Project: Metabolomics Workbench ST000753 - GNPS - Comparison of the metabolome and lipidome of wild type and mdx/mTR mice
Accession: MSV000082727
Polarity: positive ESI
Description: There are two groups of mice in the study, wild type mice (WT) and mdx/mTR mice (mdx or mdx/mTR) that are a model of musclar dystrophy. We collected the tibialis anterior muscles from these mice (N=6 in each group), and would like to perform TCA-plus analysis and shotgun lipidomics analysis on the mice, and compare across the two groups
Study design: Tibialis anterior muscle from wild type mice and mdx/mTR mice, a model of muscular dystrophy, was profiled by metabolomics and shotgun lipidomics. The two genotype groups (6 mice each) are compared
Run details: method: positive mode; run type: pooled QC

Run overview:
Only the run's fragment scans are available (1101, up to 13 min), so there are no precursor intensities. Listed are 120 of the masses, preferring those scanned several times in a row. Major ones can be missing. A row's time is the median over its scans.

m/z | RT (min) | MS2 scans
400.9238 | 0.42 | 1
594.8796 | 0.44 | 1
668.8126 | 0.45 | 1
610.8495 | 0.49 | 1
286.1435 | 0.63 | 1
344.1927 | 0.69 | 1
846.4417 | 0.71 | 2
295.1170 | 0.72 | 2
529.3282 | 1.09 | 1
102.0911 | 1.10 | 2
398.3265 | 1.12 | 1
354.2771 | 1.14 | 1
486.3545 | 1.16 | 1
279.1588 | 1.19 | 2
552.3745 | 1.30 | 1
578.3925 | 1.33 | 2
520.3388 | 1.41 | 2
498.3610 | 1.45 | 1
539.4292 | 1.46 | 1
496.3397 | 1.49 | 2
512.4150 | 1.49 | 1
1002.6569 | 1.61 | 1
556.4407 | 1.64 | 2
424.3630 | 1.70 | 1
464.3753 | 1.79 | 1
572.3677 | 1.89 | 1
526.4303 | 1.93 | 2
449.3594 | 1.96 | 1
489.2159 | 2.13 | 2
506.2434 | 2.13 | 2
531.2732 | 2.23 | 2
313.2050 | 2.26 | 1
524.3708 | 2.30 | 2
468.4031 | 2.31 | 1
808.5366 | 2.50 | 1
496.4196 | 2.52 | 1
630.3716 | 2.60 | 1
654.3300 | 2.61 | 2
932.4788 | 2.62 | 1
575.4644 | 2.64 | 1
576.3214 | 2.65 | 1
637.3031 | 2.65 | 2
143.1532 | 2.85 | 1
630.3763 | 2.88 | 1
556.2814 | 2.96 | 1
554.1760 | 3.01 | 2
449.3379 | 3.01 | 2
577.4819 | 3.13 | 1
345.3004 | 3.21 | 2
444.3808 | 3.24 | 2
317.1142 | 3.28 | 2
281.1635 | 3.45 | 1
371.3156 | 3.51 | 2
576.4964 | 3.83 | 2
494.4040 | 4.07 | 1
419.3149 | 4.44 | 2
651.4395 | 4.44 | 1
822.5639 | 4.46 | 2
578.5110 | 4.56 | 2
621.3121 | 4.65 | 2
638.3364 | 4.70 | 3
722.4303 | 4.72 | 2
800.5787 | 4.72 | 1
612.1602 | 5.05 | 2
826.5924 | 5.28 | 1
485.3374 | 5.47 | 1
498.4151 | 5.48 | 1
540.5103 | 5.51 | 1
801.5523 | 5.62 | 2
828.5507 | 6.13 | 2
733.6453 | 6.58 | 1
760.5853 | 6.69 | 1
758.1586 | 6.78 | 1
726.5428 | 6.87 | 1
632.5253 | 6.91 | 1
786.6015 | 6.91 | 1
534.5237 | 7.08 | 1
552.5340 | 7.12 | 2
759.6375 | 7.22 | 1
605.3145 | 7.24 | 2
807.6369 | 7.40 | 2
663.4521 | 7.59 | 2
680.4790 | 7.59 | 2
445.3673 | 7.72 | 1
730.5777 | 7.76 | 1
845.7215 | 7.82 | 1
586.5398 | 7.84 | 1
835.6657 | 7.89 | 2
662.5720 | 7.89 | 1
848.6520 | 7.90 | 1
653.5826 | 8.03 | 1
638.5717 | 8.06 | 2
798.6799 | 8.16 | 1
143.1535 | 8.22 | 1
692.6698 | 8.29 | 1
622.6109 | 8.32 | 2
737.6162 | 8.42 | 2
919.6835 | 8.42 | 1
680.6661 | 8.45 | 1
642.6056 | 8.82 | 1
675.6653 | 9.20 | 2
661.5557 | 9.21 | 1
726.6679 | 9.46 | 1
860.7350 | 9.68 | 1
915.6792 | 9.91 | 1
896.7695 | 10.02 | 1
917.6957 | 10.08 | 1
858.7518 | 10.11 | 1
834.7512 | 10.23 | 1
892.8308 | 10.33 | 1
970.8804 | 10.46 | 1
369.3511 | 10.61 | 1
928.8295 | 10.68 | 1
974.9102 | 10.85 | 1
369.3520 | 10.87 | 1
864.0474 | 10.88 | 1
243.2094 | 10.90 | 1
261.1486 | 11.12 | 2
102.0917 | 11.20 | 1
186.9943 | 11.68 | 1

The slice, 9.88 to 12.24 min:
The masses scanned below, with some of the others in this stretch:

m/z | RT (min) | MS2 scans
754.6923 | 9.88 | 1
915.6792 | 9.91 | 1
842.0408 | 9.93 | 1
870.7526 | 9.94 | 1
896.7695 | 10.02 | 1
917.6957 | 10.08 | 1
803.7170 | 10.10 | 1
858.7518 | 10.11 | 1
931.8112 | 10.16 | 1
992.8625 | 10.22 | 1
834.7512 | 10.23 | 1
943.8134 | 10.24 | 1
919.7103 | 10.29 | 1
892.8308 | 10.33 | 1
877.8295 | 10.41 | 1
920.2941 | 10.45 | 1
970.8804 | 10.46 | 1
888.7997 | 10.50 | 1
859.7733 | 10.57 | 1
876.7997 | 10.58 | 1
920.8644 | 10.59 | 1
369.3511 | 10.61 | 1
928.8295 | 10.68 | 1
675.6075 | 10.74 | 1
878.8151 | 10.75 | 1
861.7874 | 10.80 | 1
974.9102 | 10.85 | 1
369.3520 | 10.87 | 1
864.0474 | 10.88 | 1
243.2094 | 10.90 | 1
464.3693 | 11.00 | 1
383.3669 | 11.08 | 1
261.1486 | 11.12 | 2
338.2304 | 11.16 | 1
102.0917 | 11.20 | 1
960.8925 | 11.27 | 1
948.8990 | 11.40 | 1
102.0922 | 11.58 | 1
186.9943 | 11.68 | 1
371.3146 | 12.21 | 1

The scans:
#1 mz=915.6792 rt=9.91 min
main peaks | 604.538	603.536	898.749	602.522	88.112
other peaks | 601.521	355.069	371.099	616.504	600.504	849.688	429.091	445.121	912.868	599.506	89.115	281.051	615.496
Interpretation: Ion formula probably C57H96KO6+.
Annotated peaks: 604.538 = C39H72O4+•; 603.536 = C39H71O4+; 602.522 = C41H71K+•; 601.521 = C39H69O4+

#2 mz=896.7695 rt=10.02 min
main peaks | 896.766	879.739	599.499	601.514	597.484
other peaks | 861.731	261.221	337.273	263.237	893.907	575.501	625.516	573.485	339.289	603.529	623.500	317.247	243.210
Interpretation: triacylglycerol; TG 54:6; C57H98O6; [M+NH4]+.
Annotated peaks: 896.766 = C57H102NO6+ precursor; 879.739 = C57H99O6+ (NH3 lost); 861.731 = C57H97O5+ (H2O + NH3 lost); 625.516 = C41H69O4+; 623.500 = C41H67O4+; 599.499 = C39H67O4+; 597.484 = C39H65O4+; 575.501 = C37H67O4+; 573.485 = C37H65O4+; 339.289 = C21H39O3+; 337.273 = C21H37O3+; 317.247 = C21H33O2+; 263.237 = C18H31O+; 261.221 = C18H29O+

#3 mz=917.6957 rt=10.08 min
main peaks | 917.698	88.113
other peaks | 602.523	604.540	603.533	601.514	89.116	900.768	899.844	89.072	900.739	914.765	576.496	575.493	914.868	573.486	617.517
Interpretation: Comes out with scan 2, and the two masses fit one molecule, C57H98O6, as [M+NH4]+ there and [M+K]+ here. So this ion is probably C57H98KO6+.

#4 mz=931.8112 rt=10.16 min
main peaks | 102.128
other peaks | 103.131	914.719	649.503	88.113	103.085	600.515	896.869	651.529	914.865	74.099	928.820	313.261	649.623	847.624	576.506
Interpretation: Small ions: 102.128 C6H16N+, 88.113 C5H14N+.

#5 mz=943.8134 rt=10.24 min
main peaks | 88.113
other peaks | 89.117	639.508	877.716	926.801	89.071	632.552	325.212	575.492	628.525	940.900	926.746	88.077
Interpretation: Small ions: 89.071 C3H9N2O+, 88.113 C5H14N+.

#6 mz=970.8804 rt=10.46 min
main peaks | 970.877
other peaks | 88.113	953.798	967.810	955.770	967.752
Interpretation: Ion formula probably C62H116NO6+.

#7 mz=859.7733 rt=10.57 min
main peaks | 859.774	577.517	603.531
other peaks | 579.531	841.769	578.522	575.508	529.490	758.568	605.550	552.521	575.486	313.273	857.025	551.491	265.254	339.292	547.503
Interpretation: Ion formula probably C55H103O6+.
Annotated peaks: 859.774 = C55H103O6+ precursor; 603.531 = C39H71O4+; 579.531 = C37H71O4+; 577.517 = C37H69O4+

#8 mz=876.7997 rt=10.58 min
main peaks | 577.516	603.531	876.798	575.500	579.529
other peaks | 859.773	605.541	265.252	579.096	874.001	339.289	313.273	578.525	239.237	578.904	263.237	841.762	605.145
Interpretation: triacylglycerol; TG 52:2; C55H102O6; [M+NH4]+.
Annotated peaks: 876.798 = C55H106NO6+ precursor; 859.773 = C55H103O6+ (NH3 lost); 605.541 = C38H71NO4+•; 603.531 = C39H71O4+; 577.516 = C37H69O4+; 575.500 = C37H67O4+; 265.252 = C18H33O+

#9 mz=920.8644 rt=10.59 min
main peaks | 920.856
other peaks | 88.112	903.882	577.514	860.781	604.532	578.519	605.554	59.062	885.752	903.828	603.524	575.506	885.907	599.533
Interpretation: Ion formula probably C58H114NO6+. The call may need more than this one scan.
Annotated peaks: 920.856 = C58H114NO6+ precursor; 860.781 = C55H104O6+•; 605.554 = C39H73O4+

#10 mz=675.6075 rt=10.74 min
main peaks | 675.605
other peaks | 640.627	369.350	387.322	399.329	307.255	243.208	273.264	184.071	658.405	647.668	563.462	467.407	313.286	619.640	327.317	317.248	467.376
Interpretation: Ion formula probably C47H79O2+.

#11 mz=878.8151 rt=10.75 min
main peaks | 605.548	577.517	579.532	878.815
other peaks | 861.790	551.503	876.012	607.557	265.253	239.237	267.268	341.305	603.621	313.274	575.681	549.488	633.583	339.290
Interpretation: [M+NH4]+ of TG 52:1, C55H104O6 (rule-based lipid annotation).
Annotated peaks: 878.815 = C55H108NO6+ precursor; 861.790 = C55H105O6+ (NH3 lost); 605.548 = C39H73O4+; 579.532 = C37H71O4+; 577.517 = C37H69O4+; 551.503 = C35H67O4+; 265.253 = C18H33O+

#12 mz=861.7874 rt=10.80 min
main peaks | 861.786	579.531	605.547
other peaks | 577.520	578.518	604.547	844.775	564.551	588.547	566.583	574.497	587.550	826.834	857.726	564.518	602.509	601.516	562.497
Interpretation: Appears at about the same time as scan 11, and the two masses fit one molecule, C55H104O6, as [M+NH4]+ there and [M+H]+ here. That would make the ion C55H105O6+.
Annotated peaks: 861.786 = C55H105O6+ precursor; 605.547 = C39H73O4+; 588.547 = C39H72O3+•; 579.531 = C37H71O4+; 577.520 = C37H69O4+; 574.497 = C37H66O4+•

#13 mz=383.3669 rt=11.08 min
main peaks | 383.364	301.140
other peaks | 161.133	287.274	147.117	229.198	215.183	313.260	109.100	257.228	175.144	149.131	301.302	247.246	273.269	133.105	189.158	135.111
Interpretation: Small ions: 161.133 C12H17+, 147.117 C11H15+, 109.100 C8H13+.

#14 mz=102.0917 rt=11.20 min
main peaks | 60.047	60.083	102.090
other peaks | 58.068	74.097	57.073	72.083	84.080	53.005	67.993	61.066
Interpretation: Ion formula probably C5H12NO+.

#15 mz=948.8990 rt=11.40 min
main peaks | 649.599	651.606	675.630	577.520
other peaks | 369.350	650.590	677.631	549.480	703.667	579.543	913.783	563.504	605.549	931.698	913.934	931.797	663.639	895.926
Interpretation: Ion formula probably C60H118NO6+. A better scan would help confirm this.
Annotated peaks: 675.630 = C44H83O4+; 605.549 = C39H73O4+; 577.520 = C37H69O4+; 563.504 = C36H67O4+; 369.350 = C27H45+

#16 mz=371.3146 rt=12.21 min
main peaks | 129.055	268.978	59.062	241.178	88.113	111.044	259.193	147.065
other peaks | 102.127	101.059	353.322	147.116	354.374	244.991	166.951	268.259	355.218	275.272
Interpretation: The ion is C22H43O4+.

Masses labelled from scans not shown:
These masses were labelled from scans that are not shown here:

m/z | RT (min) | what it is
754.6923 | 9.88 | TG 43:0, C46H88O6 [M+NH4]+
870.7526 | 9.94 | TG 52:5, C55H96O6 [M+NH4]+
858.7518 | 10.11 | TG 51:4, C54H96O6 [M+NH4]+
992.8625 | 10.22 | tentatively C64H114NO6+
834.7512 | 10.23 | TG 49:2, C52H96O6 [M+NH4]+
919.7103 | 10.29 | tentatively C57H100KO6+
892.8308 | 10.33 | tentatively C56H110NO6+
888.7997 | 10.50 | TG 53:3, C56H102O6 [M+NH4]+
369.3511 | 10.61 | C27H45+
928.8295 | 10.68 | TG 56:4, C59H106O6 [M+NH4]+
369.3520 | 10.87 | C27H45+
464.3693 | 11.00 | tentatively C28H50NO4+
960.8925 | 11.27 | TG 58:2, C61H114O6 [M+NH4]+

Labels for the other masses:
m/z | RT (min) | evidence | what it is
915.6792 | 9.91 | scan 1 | tentatively C57H96KO6+
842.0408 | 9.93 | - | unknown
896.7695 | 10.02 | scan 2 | TG 54:6, C57H98O6 [M+NH4]+
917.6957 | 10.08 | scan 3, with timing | probably [M+K]+ of the molecule that gives 896.7695 (TG 54:6)
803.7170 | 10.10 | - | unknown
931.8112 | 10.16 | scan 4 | unknown
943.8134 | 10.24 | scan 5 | unknown
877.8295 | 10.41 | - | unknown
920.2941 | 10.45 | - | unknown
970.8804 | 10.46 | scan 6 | tentatively C62H116NO6+
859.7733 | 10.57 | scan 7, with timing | probably [M+H]+ of the molecule that gives 876.7997 (TG 52:2)
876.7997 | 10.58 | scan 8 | TG 52:2, C55H102O6 [M+NH4]+
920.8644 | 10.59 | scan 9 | tentatively C58H114NO6+
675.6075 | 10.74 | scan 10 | tentatively C47H79O2+
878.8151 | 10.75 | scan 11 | TG 52:1, C55H104O6 [M+NH4]+
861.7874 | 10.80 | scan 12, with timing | probably [M+H]+ of the molecule that gives 878.8151 (TG 52:1)
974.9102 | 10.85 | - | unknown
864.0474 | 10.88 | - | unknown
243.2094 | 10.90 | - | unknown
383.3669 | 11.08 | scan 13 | unknown
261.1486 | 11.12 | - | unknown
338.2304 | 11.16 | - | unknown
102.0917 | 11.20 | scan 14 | tentatively C5H12NO+
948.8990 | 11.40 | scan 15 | tentatively C60H118NO6+
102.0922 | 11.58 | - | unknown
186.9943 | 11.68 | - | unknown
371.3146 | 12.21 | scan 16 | probably C22H43O4+

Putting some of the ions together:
- At 10.02 min, 2 masses probably come from one molecule, TG 54:6 (C57H98O6): 896.7695 [M+NH4]+ and 917.6957 [M+K]+.
- At 10.58 min, 2 masses probably come from one molecule, TG 52:2 (C55H102O6): 876.7997 [M+NH4]+ and 859.7733 [M+H]+.
- At 10.75 min, 2 masses probably come from one molecule, TG 52:1 (C55H104O6): 878.8151 [M+NH4]+ and 861.7874 [M+H]+.